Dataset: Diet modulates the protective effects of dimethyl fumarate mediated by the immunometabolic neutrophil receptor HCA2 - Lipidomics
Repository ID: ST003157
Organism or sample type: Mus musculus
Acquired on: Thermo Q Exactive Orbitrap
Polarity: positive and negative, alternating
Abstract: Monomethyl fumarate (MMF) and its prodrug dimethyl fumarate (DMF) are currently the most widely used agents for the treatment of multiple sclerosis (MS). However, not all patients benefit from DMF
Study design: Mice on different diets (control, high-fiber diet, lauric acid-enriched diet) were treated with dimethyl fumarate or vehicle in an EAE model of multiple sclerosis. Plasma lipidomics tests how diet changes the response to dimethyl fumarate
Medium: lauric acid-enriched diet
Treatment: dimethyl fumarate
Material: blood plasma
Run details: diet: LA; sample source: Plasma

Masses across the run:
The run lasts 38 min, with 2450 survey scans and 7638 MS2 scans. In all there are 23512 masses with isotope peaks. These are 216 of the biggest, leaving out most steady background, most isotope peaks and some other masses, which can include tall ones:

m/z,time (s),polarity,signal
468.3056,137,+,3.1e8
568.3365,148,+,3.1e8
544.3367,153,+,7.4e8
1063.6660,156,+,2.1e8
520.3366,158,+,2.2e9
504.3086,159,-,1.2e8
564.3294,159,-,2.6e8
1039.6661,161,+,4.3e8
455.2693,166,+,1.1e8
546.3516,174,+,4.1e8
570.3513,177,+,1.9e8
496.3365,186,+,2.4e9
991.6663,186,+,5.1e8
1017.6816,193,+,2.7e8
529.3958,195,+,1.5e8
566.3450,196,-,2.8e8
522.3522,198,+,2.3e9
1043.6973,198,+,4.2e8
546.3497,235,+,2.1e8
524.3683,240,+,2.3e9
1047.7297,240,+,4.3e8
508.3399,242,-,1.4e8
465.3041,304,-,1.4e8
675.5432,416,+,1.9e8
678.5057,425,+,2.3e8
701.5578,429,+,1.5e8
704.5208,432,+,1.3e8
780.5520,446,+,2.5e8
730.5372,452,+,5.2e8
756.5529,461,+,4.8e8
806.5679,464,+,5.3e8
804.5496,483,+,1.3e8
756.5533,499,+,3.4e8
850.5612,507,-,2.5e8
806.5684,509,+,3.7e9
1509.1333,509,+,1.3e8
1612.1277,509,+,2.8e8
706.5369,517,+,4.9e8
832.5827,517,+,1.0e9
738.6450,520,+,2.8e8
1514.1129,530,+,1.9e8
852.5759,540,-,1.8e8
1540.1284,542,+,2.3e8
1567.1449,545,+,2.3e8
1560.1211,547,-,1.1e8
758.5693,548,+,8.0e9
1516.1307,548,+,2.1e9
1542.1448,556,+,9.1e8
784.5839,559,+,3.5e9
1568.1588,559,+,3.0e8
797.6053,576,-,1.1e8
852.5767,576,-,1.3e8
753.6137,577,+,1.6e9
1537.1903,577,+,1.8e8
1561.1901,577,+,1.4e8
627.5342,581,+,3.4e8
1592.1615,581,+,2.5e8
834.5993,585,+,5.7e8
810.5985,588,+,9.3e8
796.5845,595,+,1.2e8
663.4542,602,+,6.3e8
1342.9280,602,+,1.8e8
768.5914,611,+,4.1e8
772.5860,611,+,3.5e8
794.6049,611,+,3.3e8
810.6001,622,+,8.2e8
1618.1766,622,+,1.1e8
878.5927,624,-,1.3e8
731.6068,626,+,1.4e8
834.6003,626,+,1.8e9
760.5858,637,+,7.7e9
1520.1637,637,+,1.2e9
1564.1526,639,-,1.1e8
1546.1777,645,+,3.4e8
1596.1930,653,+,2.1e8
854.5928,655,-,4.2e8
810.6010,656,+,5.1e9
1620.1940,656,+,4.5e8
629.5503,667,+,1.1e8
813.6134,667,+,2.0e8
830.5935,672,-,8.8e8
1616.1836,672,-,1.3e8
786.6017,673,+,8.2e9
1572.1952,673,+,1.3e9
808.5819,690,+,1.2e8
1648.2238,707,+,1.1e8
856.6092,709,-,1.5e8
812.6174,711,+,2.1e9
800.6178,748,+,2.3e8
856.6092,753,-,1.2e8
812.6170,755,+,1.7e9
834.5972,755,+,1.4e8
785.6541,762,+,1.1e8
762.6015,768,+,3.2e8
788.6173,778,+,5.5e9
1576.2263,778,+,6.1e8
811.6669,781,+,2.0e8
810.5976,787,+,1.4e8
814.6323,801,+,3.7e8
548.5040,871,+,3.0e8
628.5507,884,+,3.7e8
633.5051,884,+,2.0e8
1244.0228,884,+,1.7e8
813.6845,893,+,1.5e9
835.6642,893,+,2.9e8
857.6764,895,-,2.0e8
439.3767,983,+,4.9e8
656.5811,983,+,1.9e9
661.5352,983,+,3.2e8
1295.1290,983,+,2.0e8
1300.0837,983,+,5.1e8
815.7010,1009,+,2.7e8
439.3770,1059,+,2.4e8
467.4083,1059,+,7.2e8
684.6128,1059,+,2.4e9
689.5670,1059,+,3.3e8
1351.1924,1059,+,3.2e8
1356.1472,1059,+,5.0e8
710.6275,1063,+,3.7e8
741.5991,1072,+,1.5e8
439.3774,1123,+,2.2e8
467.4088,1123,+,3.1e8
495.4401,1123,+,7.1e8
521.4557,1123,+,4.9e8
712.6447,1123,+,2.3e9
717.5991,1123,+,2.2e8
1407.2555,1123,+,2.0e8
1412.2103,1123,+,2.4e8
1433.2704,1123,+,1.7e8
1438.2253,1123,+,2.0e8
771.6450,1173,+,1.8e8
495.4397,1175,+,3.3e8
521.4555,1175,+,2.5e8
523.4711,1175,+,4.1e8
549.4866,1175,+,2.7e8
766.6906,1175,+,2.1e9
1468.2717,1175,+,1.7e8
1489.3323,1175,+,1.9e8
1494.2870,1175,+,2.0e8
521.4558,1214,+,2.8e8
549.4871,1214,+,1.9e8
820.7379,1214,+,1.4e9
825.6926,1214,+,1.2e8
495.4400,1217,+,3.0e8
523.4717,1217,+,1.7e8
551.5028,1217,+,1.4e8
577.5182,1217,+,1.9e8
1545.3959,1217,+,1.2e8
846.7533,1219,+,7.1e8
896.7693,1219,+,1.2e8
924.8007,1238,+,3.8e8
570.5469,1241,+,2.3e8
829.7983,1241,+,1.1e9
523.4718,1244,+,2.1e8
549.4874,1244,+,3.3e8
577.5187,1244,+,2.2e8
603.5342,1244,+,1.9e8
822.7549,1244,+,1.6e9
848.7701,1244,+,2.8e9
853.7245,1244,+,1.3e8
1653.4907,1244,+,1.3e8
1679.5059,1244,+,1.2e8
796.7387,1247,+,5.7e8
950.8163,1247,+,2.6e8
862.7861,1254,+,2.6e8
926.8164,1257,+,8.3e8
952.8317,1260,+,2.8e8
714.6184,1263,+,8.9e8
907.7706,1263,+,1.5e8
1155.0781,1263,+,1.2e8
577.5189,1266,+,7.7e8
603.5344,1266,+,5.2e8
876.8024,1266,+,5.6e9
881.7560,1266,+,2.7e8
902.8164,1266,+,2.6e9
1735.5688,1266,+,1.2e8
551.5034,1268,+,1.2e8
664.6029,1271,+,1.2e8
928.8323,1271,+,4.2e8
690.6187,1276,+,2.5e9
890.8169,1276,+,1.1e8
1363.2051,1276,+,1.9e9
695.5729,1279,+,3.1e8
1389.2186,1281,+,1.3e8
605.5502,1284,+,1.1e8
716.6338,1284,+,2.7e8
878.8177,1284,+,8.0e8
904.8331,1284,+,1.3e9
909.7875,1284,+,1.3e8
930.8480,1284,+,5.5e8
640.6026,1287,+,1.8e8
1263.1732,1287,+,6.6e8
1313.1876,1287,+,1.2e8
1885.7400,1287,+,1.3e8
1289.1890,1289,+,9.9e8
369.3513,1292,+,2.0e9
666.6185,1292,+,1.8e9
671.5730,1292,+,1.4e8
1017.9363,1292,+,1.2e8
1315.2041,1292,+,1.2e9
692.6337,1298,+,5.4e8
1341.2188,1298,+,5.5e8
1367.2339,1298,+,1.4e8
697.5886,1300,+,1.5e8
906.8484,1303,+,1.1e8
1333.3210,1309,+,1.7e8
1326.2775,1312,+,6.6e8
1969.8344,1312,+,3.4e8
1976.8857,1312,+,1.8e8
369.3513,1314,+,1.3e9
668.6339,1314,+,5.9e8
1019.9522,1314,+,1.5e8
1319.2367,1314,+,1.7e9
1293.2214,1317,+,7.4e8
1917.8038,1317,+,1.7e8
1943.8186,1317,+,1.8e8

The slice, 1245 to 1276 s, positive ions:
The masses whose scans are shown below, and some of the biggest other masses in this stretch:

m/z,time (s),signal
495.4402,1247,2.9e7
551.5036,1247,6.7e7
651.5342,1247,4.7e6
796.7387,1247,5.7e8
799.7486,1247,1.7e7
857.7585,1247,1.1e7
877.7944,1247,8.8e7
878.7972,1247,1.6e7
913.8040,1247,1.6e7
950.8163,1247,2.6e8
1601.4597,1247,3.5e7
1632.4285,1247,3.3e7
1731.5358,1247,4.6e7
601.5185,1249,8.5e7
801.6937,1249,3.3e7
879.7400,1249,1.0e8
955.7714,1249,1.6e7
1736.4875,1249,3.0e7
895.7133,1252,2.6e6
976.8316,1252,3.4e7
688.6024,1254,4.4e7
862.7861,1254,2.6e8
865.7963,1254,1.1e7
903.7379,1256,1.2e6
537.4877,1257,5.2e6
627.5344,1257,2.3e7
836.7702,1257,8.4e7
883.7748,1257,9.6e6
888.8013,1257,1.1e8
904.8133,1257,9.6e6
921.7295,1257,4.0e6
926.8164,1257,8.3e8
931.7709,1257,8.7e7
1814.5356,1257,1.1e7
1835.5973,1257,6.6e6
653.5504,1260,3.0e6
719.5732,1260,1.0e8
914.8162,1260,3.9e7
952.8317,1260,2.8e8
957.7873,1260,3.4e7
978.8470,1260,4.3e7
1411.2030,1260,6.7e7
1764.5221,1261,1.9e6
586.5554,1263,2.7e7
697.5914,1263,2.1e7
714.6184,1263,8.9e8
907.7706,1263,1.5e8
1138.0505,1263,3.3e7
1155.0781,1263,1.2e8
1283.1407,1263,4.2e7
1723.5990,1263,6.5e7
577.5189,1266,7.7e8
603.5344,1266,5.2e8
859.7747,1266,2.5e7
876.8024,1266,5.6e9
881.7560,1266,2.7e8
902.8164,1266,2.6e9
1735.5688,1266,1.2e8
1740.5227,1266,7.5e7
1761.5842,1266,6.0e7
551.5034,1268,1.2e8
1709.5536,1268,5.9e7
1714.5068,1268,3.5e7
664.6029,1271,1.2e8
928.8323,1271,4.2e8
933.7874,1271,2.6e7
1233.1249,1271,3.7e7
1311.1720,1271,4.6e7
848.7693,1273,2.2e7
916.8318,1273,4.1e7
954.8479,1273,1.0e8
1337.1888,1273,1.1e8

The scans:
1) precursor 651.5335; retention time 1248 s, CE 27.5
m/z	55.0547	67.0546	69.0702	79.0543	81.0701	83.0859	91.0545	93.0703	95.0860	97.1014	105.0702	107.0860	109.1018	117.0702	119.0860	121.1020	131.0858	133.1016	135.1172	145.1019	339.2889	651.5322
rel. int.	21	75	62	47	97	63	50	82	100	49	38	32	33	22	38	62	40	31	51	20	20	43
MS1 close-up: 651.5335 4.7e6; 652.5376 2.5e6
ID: Best ion formula, uncertain: C41H72NaO4+. Another ion of the same compound would help confirm this.
Fragment ions:
  55.0547 C4H7+
  67.0546 C5H7+
  69.0702 C5H9+
  79.0543 C6H7+
  81.0701 C6H9+
  83.0859 C6H11+
  91.0545 C7H7+
  93.0703 C7H9+
  95.0860 C7H11+
  97.1014 C7H13+
  105.0702 C8H9+
  107.0860 C8H11+
  109.1018 C8H13+
  117.0702 C9H9+
  119.0860 C9H11+
  121.1020 C9H13+
  131.0858 C10H11+
  133.1016 C10H13+
  135.1172 C10H15+
  145.1019 C11H13+
  651.5322 precursor

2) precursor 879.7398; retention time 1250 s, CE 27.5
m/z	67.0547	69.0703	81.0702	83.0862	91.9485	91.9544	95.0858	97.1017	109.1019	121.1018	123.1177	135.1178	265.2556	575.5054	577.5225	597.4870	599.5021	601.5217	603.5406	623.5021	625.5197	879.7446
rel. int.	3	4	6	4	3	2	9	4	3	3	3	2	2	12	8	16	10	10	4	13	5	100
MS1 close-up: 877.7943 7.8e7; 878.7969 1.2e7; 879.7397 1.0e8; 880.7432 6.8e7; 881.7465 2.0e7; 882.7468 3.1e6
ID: Likely formula C55H100O6 ([M+Na]+, ion C55H100NaO6+). Likely class: Glycerolipids.
Fragment ions:
  67.0547 C5H7+
  69.0703 C5H9+
  81.0702 C6H9+
  83.0862 C6H11+
  95.0858 C7H11+
  97.1017 C7H13+
  109.1019 C8H13+
  121.1018 C9H13+
  123.1177 C9H15+
  135.1178 C10H15+
  265.2556 C18H33O+
  603.5406 C39H71O4+
  623.5021 C39H68NaO4+
  879.7446 precursor

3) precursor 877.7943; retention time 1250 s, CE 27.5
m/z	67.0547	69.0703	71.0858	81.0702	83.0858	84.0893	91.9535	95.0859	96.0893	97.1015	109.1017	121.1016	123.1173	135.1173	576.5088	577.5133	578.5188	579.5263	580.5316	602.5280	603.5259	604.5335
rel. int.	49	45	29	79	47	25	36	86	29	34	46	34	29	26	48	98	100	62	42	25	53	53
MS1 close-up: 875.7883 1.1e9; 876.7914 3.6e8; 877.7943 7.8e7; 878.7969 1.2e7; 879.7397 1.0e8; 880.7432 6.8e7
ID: By mass alone: 135.1173 C10H15+, 123.1173 C9H15+, 121.1016 C9H13+, 109.1017 C8H13+, 97.1015 C7H13+, 95.0859 C7H11+, 83.0858 C6H11+, 81.0702 C6H9+, 71.0858 C5H11+, 69.0703 C5H9+, 67.0547 C5H7+. No formula scored well. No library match. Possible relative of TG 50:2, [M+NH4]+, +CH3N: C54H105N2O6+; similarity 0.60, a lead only.

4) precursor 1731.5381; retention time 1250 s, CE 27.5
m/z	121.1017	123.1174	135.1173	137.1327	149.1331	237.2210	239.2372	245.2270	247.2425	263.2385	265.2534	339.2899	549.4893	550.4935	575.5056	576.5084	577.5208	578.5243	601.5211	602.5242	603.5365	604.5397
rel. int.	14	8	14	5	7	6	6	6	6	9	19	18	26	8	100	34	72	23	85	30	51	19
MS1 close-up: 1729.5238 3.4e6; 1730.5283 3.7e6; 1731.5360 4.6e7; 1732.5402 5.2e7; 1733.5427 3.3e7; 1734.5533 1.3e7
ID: The ion is C110H204NO12+. Another ion of the same compound would help confirm this. Much of the strong signal is not assigned to this ion.

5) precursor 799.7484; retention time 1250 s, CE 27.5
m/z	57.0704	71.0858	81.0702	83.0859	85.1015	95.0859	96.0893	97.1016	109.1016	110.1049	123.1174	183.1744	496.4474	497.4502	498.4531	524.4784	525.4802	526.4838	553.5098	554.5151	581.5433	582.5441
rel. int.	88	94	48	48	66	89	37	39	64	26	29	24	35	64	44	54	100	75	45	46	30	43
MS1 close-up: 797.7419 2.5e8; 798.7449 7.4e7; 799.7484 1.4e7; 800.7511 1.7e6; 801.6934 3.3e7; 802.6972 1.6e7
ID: By mass alone: 123.1174 C9H15+, 109.1016 C8H13+, 97.1016 C7H13+, 95.0859 C7H11+, 85.1015 C6H13+, 83.0859 C6H11+, 81.0702 C6H9+, 71.0858 C5H11+, 57.0704 C4H9+. No formula scored well. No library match.

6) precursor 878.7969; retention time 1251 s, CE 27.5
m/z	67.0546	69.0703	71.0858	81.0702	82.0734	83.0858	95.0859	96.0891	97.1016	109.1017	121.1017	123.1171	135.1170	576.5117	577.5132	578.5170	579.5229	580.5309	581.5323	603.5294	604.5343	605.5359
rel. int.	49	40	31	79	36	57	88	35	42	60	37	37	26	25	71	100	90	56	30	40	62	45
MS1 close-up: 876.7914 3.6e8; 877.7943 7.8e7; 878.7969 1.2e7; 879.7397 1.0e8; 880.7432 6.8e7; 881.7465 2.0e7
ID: By mass alone: 135.1170 C10H15+, 123.1171 C9H15+, 121.1017 C9H13+, 109.1017 C8H13+, 97.1016 C7H13+, 95.0859 C7H11+, 83.0858 C6H11+, 81.0702 C6H9+, 71.0858 C5H11+, 69.0703 C5H9+, 67.0546 C5H7+. No formula scored well. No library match.

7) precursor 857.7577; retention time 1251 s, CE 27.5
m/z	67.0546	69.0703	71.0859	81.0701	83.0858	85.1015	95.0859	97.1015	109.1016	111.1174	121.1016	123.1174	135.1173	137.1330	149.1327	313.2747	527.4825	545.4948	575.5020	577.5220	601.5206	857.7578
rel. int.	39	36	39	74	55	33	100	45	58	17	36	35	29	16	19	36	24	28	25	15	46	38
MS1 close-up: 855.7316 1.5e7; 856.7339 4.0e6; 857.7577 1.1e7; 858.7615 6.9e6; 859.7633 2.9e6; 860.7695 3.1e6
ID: Comes out with scan 2, and the two masses fit one molecule, C55H100O6, as [M+Na]+ there and [M+H]+ here. The ion is then C55H101O6+.
Fragment ions:
  67.0546 C5H7+
  69.0703 C5H9+
  71.0859 C5H11+
  81.0701 C6H9+
  83.0858 C6H11+
  85.1015 C6H13+
  95.0859 C7H11+
  97.1015 C7H13+
  109.1016 C8H13+
  111.1174 C8H15+
  121.1016 C9H13+
  123.1174 C9H15+
  135.1173 C10H15+
  137.1330 C10H17+
  149.1327 C11H17+
  313.2747 C19H37O3+
  527.4825 C36H63O2+
  545.4948 C36H65O3+
  575.5020 C37H67O4+
  577.5220 C37H69O4+
  601.5206 C39H69O4+
  857.7578 precursor

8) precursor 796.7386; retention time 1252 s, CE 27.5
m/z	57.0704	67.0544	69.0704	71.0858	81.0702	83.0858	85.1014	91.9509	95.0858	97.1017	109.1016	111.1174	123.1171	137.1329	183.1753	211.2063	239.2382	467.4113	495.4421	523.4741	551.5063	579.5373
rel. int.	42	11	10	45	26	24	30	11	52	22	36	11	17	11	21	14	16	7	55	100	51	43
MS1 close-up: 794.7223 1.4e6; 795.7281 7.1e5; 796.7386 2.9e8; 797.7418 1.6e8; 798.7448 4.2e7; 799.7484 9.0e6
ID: triacylglycerol; TG 46:0; C49H94O6; [M+NH4]+. Sum composition; the individual chains are not resolved.
Fragment ions:
  57.0704 C4H9+
  67.0544 C5H7+
  69.0704 C5H9+
  71.0858 C5H11+
  81.0702 C6H9+
  83.0858 C6H11+
  85.1014 C6H13+
  95.0858 C7H11+
  97.1017 C7H13+
  109.1016 C8H13+
  111.1174 C8H15+
  123.1171 C9H15+
  137.1329 C10H17+
  183.1753 C12H23O+
  211.2063 C14H27O+
  239.2382 C16H31O+
  467.4113 C29H55O4+
  495.4421 C31H59O4+
  523.4741 C33H63O4+
  551.5063 C35H67O4+
  579.5373 C37H71O4+

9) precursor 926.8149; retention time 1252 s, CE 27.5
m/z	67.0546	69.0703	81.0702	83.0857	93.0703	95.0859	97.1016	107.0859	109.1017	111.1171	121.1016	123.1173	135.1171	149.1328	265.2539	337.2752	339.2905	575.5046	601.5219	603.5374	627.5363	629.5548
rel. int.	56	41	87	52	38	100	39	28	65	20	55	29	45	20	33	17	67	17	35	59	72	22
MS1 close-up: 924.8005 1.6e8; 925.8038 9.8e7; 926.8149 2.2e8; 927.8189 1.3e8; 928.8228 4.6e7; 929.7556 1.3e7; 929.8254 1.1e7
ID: Best ion formula, uncertain: C59H106NO6+.

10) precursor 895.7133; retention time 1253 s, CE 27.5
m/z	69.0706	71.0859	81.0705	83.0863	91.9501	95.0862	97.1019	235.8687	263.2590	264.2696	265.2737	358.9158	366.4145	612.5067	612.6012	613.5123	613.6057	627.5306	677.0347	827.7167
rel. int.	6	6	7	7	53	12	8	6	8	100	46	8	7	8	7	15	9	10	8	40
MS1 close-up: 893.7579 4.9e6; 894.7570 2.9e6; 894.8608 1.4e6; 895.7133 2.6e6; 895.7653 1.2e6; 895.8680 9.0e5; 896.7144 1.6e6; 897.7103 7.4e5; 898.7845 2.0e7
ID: Comes out with scan 2, and together they fit one molecule, C55H100O6, as [M+Na]+ there and [M+K]+ here. So this ion is probably C55H100KO6+.

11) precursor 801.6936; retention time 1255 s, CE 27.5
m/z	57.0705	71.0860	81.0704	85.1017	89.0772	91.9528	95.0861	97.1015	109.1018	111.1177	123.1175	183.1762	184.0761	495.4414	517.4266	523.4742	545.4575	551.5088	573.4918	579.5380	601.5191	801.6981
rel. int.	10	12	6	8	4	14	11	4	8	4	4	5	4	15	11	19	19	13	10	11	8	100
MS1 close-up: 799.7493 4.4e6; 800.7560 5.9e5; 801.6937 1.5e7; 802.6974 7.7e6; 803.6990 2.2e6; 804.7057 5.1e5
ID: Appears at about the same time as scan 8, and together they fit one molecule, C49H94O6, as [M+NH4]+ there and [M+Na]+ here. That would make the ion C49H94NaO6+.
Fragment ions:
  57.0705 C4H9+
  71.0860 C5H11+
  81.0704 C6H9+
  85.1017 C6H13+
  95.0861 C7H11+
  97.1015 C7H13+
  109.1018 C8H13+
  111.1177 C8H15+
  123.1175 C9H15+
  183.1762 C12H23O+
  517.4266 C31H58NaO4+
  545.4575 C33H62NaO4+
  551.5088 C35H67O4+
  573.4918 C35H66NaO4+
  601.5191 C37H70NaO4+
  801.6981 precursor

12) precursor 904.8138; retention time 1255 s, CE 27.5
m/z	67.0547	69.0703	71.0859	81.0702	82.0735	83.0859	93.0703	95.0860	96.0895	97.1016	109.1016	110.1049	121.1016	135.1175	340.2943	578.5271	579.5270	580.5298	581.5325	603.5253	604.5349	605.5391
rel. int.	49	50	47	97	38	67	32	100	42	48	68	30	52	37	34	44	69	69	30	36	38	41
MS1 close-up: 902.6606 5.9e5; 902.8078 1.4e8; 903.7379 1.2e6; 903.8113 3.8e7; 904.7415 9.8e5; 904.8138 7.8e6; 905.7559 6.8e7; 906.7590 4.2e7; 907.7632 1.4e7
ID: By mass alone: 135.1175 C10H15+, 121.1016 C9H13+, 109.1016 C8H13+, 97.1016 C7H13+, 95.0860 C7H11+, 93.0703 C7H9+, 83.0859 C6H11+, 81.0702 C6H9+, 71.0859 C5H11+, 69.0703 C5H9+, 67.0547 C5H7+. No formula scored well. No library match.

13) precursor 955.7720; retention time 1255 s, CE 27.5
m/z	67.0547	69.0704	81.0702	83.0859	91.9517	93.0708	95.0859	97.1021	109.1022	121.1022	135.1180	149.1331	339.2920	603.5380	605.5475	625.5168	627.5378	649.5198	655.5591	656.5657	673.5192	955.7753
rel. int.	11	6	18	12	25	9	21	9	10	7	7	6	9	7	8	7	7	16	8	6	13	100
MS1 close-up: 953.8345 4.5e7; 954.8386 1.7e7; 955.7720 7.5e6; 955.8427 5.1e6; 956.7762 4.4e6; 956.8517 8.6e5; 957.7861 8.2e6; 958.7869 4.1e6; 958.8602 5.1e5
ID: Best ion formula, uncertain: C61H104NaO6+.
Fragment ions:
  67.0547 C5H7+
  69.0704 C5H9+
  81.0702 C6H9+
  83.0859 C6H11+
  93.0708 C7H9+
  95.0859 C7H11+
  97.1021 C7H13+
  109.1022 C8H13+
  121.1022 C9H13+
  135.1180 C10H15+
  149.1331 C11H17+
  339.2920 C21H39O3+
  955.7753 precursor

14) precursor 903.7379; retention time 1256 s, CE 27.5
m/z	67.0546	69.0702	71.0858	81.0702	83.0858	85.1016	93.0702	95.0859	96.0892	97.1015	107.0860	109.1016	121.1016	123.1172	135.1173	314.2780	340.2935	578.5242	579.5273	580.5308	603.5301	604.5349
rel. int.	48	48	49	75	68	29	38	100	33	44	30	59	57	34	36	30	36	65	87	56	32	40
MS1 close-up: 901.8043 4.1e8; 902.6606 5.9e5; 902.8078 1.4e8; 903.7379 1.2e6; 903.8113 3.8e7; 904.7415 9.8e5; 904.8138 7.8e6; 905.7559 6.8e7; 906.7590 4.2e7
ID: Best ion formula, uncertain: C57H100NaO6+. The spectrum may be mixed.
Fragment ions:
  67.0546 C5H7+
  69.0702 C5H9+
  71.0858 C5H11+
  81.0702 C6H9+
  83.0858 C6H11+
  85.1016 C6H13+
  93.0702 C7H9+
  95.0859 C7H11+
  97.1015 C7H13+
  107.0860 C8H11+
  109.1016 C8H13+
  121.1016 C9H13+
  123.1172 C9H15+
  135.1173 C10H15+
  603.5301 C37H72NaO4+

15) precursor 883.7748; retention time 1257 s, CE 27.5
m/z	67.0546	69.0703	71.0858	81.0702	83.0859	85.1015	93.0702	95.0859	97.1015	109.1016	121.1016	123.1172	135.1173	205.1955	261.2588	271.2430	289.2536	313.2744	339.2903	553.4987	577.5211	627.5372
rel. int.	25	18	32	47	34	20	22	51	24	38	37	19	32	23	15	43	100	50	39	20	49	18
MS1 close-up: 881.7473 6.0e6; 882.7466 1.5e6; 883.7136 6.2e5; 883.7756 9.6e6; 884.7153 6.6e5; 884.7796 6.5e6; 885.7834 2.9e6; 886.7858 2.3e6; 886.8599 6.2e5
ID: Likely formula C57H102O6 ([M+H]+, ion C57H103O6+).
Fragment ions:
  67.0546 C5H7+
  69.0703 C5H9+
  71.0858 C5H11+
  81.0702 C6H9+
  83.0859 C6H11+
  85.1015 C6H13+
  93.0702 C7H9+
  95.0859 C7H11+
  97.1015 C7H13+
  109.1016 C8H13+
  121.1016 C9H13+
  123.1172 C9H15+
  135.1173 C10H15+
  205.1955 C15H25+
  261.2588 C19H33+
  271.2430 C20H31+
  289.2536 C20H33O+
  313.2744 C19H37O3+
  339.2903 C21H39O3+
  553.4987 C38H65O2+
  577.5211 C37H69O4+
  627.5372 C41H71O4+

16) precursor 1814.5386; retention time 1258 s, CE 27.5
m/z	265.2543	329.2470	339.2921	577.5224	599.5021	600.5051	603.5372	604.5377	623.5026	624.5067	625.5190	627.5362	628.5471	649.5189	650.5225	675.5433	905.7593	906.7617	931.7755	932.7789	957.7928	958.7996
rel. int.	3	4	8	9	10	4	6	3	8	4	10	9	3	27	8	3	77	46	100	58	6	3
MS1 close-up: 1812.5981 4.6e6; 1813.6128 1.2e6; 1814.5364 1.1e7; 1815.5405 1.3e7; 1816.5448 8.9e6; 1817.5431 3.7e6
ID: Best ion formula, uncertain: C118H205O12+. Another ion of the same compound would help confirm this. Much of the strong signal is not assigned to this ion.

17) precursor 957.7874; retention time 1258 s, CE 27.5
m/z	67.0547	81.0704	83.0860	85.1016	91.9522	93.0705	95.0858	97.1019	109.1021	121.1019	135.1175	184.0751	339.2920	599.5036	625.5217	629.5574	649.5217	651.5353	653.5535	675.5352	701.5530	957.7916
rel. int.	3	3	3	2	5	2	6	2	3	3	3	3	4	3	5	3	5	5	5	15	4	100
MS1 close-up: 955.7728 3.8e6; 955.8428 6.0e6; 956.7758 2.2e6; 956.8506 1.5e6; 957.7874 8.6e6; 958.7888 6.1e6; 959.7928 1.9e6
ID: Best ion formula, uncertain: C61H106NaO6+.
Fragment ions:
  67.0547 C5H7+
  81.0704 C6H9+
  83.0860 C6H11+
  85.1016 C6H13+
  93.0705 C7H9+
  95.0858 C7H11+
  97.1019 C7H13+
  109.1021 C8H13+
  121.1019 C9H13+
  135.1175 C10H15+
  339.2920 C21H39O3+
  629.5574 C41H73O4+
  701.5530 C45H74NaO4+
  957.7916 precursor

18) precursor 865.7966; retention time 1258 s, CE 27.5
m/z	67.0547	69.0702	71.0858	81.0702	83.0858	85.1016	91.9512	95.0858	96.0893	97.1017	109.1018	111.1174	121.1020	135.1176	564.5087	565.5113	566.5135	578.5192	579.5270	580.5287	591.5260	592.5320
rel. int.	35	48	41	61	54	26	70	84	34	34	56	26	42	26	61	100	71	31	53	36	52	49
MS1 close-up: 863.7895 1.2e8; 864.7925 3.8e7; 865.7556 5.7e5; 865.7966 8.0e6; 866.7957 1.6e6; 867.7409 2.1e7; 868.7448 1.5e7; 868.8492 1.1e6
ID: The ion is C53H105N2O6+. Another ion of the same compound would help confirm this.
Fragment ions:
  67.0547 C5H7+
  69.0702 C5H9+
  71.0858 C5H11+
  81.0702 C6H9+
  83.0858 C6H11+
  85.1016 C6H13+
  95.0858 C7H11+
  97.1017 C7H13+
  109.1018 C8H13+
  111.1174 C8H15+
  121.1020 C9H13+
  135.1176 C10H15+
  566.5135 C35H68NO4+
  578.5192 C36H68NO4+
  580.5287 C36H70NO4+
  592.5320 C37H70NO4+

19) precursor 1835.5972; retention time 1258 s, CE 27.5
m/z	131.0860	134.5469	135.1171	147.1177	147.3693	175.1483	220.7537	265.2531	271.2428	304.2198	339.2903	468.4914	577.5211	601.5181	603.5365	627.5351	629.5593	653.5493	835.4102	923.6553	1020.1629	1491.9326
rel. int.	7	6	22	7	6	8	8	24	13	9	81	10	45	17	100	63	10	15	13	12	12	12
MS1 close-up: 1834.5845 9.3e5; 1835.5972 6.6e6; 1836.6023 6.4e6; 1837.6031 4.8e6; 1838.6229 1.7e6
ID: The ion is C118H212NO12+. Another ion of the same compound would help confirm this. Much of the strong signal is not assigned to this ion.

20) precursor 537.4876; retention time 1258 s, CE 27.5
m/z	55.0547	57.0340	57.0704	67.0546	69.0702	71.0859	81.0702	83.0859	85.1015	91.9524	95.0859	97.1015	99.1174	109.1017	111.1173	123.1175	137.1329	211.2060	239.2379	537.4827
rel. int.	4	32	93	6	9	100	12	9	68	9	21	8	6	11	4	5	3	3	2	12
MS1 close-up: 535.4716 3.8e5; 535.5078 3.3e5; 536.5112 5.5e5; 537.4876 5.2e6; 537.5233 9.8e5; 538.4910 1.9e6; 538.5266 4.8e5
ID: Best ion formula, uncertain: C34H65O4+.
Fragment ions:
  57.0340 C3H5O+
  57.0704 C4H9+
  67.0546 C5H7+
  69.0702 C5H9+
  71.0859 C5H11+
  81.0702 C6H9+
  83.0859 C6H11+
  85.1015 C6H13+
  95.0859 C7H11+
  97.1015 C7H13+
  99.1174 C7H15+
  109.1017 C8H13+
  123.1175 C9H15+

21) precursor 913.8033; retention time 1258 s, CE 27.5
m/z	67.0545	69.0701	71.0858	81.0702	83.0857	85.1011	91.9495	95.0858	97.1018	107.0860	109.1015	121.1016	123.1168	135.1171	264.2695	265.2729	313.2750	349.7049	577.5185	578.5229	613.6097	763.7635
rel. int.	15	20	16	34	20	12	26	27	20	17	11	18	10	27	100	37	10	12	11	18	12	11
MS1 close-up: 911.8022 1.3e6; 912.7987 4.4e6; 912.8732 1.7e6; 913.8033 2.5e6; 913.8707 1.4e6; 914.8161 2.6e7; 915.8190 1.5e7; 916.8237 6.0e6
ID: The ion is C58H106NO6+. Likely class: Glycerolipids. What was isolated is the M+1 isotope of that ion.

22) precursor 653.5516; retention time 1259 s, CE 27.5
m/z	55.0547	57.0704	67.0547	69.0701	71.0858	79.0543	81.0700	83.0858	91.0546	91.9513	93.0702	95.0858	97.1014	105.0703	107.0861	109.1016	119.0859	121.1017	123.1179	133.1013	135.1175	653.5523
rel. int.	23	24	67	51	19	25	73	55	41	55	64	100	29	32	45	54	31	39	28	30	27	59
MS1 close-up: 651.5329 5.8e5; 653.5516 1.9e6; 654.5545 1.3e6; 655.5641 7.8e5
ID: Likely formula C43H74O5 ([M+H-H2O]+, ion C43H73O4+). Likely class: Glycerolipids.
Fragment ions:
  55.0547 C4H7+
  57.0704 C4H9+
  67.0547 C5H7+
  69.0701 C5H9+
  71.0858 C5H11+
  79.0543 C6H7+
  81.0700 C6H9+
  83.0858 C6H11+
  91.0546 C7H7+
  93.0702 C7H9+
  95.0858 C7H11+
  97.1014 C7H13+
  105.0703 C8H9+
  107.0861 C8H11+
  109.1016 C8H13+
  119.0859 C9H11+
  121.1017 C9H13+
  123.1179 C9H15+
  133.1013 C10H13+
  135.1175 C10H15+
  653.5523 precursor

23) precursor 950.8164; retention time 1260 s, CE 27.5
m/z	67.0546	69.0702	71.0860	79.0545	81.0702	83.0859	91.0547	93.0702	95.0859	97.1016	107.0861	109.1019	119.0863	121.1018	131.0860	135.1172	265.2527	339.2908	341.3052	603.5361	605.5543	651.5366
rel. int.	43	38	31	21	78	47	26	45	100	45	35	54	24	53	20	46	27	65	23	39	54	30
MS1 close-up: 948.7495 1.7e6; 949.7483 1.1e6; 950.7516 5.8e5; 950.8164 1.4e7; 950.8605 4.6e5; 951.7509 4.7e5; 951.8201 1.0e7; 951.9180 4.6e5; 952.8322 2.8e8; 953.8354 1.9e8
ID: Lipid: TG 58:7 (C61H104O6, [M+NH4]+).
Fragment ions:
  67.0546 C5H7+
  69.0702 C5H9+
  71.0860 C5H11+
  79.0545 C6H7+
  81.0702 C6H9+
  83.0859 C6H11+
  91.0547 C7H7+
  93.0702 C7H9+
  95.0859 C7H11+
  97.1016 C7H13+
  107.0861 C8H11+
  109.1019 C8H13+
  119.0863 C9H11+
  121.1018 C9H13+
  131.0860 C10H11+
  135.1172 C10H15+
  265.2527 C18H33O+
  339.2908 C21H39O3+
  341.3052 C21H41O3+
  603.5361 C39H71O4+
  605.5543 C39H73O4+
  651.5366 C43H71O4+

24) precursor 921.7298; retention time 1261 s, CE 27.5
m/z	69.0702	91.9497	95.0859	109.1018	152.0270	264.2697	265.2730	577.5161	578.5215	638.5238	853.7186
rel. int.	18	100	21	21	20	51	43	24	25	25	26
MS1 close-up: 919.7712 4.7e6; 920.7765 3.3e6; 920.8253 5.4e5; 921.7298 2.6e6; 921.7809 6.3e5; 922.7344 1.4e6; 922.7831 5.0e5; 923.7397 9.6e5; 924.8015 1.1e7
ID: Comes out with scan 15, and the two masses fit one molecule, C57H102O6, as [M+H]+ there and [M+K]+ here. That would make the ion C57H102KO6+.

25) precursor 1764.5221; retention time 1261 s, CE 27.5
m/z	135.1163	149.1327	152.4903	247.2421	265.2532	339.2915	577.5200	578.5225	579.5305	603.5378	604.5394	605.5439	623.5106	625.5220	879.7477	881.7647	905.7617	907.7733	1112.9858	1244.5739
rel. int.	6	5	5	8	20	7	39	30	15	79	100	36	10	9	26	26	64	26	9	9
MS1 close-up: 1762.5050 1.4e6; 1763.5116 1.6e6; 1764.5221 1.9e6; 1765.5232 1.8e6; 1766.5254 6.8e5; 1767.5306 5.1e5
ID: The ion is C112H204NaO12+. Another ion of the same compound would help confirm this. Much of the strong signal is not assigned to this ion.

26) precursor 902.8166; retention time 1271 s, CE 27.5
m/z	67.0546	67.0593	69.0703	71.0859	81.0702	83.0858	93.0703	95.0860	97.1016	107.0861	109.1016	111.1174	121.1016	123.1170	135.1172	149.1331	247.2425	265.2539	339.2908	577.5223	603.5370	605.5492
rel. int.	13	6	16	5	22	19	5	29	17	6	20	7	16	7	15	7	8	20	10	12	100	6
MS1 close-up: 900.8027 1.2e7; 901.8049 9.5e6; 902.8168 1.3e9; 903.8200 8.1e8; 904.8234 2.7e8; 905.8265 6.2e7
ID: triacylglycerol; TG 54:3; C57H104O6; [M+NH4]+. Sum composition; the individual chains are not resolved.
Fragment ions:
  67.0546 C5H7+
  69.0703 C5H9+
  71.0859 C5H11+
  81.0702 C6H9+
  83.0858 C6H11+
  93.0703 C7H9+
  95.0860 C7H11+
  97.1016 C7H13+
  107.0861 C8H11+
  109.1016 C8H13+
  111.1174 C8H15+
  121.1016 C9H13+
  123.1170 C9H15+
  135.1172 C10H15+
  149.1331 C11H17+
  247.2425 C18H31+
  265.2539 C18H33O+
  339.2908 C21H39O3+
  577.5223 C37H69O4+
  603.5370 C39H71O4+
  605.5492 C39H73O4+

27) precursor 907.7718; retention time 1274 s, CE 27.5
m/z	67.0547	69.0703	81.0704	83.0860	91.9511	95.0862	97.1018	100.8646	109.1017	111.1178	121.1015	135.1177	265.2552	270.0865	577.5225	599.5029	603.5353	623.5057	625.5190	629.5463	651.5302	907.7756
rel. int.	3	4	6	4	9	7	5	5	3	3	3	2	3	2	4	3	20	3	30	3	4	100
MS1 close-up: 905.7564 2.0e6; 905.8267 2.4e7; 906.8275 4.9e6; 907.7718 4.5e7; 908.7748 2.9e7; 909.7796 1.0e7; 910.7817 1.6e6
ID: Comes out with scan 26, and the two masses fit one molecule, C57H104O6, as [M+NH4]+ there and [M+Na]+ here. So this ion is probably C57H104NaO6+.
Fragment ions:
  67.0547 C5H7+
  69.0703 C5H9+
  81.0704 C6H9+
  83.0860 C6H11+
  95.0862 C7H11+
  97.1018 C7H13+
  109.1017 C8H13+
  111.1178 C8H15+
  121.1015 C9H13+
  135.1177 C10H15+
  265.2552 C18H33O+
  623.5057 C39H68NaO4+
  629.5463 C39H74NaO4+
  651.5302 C41H72NaO4+
  907.7756 precursor

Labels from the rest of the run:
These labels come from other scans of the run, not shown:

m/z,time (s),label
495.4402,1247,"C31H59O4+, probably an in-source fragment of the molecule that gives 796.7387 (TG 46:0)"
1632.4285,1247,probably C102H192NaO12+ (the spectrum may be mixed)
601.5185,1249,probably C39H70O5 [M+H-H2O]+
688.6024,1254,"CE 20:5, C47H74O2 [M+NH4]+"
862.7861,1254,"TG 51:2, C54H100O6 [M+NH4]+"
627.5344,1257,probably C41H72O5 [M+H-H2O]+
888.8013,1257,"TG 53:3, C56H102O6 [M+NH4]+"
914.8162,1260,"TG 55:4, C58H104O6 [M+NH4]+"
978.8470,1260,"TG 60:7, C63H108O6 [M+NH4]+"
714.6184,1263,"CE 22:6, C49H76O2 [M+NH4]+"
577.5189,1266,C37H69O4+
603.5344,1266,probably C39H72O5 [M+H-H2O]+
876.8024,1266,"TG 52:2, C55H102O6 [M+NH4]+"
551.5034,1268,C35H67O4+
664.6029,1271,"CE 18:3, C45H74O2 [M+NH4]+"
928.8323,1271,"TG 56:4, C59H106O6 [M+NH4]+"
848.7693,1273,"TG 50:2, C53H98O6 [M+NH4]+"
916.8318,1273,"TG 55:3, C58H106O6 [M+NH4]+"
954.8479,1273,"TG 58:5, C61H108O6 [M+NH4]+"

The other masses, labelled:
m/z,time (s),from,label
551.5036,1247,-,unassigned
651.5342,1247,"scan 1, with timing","C41H72NaO4+, probably an in-source fragment of the molecule that gives 950.8163 (TG 58:7)"
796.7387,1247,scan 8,"TG 46:0, C49H94O6 [M+NH4]+"
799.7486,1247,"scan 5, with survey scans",probably an isotope peak of 796.7387
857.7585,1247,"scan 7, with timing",probably [M+H]+ of the molecule that gives 879.7400 (C55H100O6)
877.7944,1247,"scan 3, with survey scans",probably an isotope peak of 874.7854
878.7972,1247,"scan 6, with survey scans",probably an isotope peak of 874.7854
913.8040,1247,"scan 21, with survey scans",probably an isotope peak of 912.7999
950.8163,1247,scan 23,"TG 58:7, C61H104O6 [M+NH4]+"
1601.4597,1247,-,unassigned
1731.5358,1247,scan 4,probably C110H204NO12+ (the spectrum may be mixed)
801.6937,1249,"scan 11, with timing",probably [M+Na]+ of the molecule that gives 796.7387 (TG 46:0)
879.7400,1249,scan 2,probably C55H100O6 [M+Na]+
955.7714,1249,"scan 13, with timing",probably [M+Na]+ of the molecule that gives 950.8163 (TG 58:7)
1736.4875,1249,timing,probably [2M+Na]+ of the molecule that gives 879.7400 (C55H100O6)
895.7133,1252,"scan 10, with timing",probably [M+K]+ of the molecule that gives 879.7400 (C55H100O6)
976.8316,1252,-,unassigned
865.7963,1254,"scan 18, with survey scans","probably an isotope peak of 862.7861, and not the ion that its scan alone suggests"
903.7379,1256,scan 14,tentatively C57H100NaO6+ (the spectrum may be mixed)
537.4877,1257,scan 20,tentatively C34H65O4+
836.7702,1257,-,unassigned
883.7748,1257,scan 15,probably C57H102O6 [M+H]+
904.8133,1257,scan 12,unassigned
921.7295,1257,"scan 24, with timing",probably [M+K]+ of the molecule that gives 883.7748 (C57H102O6)
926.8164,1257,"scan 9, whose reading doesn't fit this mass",unassigned
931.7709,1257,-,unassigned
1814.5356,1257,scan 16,tentatively C118H205O12+ (the spectrum may be mixed)
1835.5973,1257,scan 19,probably C118H212NO12+ (the spectrum may be mixed)
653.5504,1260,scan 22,probably C43H74O5 [M+H-H2O]+
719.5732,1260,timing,probably [M+Na]+ of the molecule that gives 714.6184 (CE 22:6)
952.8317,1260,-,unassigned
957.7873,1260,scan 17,tentatively C61H106NaO6+
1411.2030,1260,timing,probably [2M+NH4]+ of the molecule that gives 714.6184 (CE 22:6)
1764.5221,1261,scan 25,probably C112H204NaO12+ (the spectrum may be mixed)
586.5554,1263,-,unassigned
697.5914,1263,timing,probably [M+H]+ of the molecule that gives 714.6184 (CE 22:6)
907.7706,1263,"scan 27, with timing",probably [M+Na]+ of the molecule that gives 902.8164 (TG 54:3)
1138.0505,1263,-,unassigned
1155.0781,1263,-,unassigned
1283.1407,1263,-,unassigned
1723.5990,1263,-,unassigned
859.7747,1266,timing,probably [M+H]+ of the molecule that gives 876.8024 (TG 52:2)
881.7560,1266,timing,probably [M+Na]+ of the molecule that gives 876.8024 (TG 52:2)
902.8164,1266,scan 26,"TG 54:3, C57H104O6 [M+NH4]+"
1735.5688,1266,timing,probably [2M+NH4]+ of the molecule that gives 876.8024 (TG 52:2)
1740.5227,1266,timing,probably [2M+Na]+ of the molecule that gives 876.8024 (TG 52:2)
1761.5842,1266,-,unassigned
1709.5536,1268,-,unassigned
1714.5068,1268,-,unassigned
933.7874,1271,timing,probably [M+Na]+ of the molecule that gives 928.8323 (TG 56:4)
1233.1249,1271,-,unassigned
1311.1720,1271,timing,probably [2M+NH4]+ of the molecule that gives 664.6029 (CE 18:3)
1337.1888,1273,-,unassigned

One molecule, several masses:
- At 1247 s, 3 masses probably come from one molecule, TG 46:0 (C49H94O6): 796.7387 [M+NH4]+, 801.6937 [M+Na]+ and 495.4402 fragment.
- At 1247 s, 3 masses probably come from one molecule, TG 58:7 (C61H104O6): 950.8163 [M+NH4]+, 955.7714 [M+Na]+ and 651.5342 fragment.
- At 1249 s, 4 masses probably come from one molecule, C55H100O6: 879.7400 [M+Na]+, 857.7585 [M+H]+, 895.7133 [M+K]+ and 1736.4875 [2M+Na]+.
- At 1257 s, 2 masses probably come from one molecule, C57H102O6: 883.7748 [M+H]+ and 921.7295 [M+K]+.
- At 1263 s, 4 masses probably come from one molecule, CE 22:6 (C49H76O2): 714.6184 [M+NH4]+, 697.5914 [M+H]+, 719.5732 [M+Na]+ and 1411.2030 [2M+NH4]+.
- At 1266 s, 2 masses probably come from one molecule, TG 54:3 (C57H104O6): 902.8164 [M+NH4]+ and 907.7706 [M+Na]+.
- At 1266 s, 5 masses probably come from one molecule, TG 52:2 (C55H102O6): 876.8024 [M+NH4]+, 859.7747 [M+H]+, 881.7560 [M+Na]+, 1740.5227 [2M+Na]+ and 1735.5688 [2M+NH4]+.
- At 1271 s, 2 masses probably come from one molecule, TG 56:4 (C59H106O6): 928.8323 [M+NH4]+ and 933.7874 [M+Na]+.
- At 1271 s, 2 masses probably come from one molecule, CE 18:3 (C45H74O2): 664.6029 [M+NH4]+ and 1311.1720 [2M+NH4]+.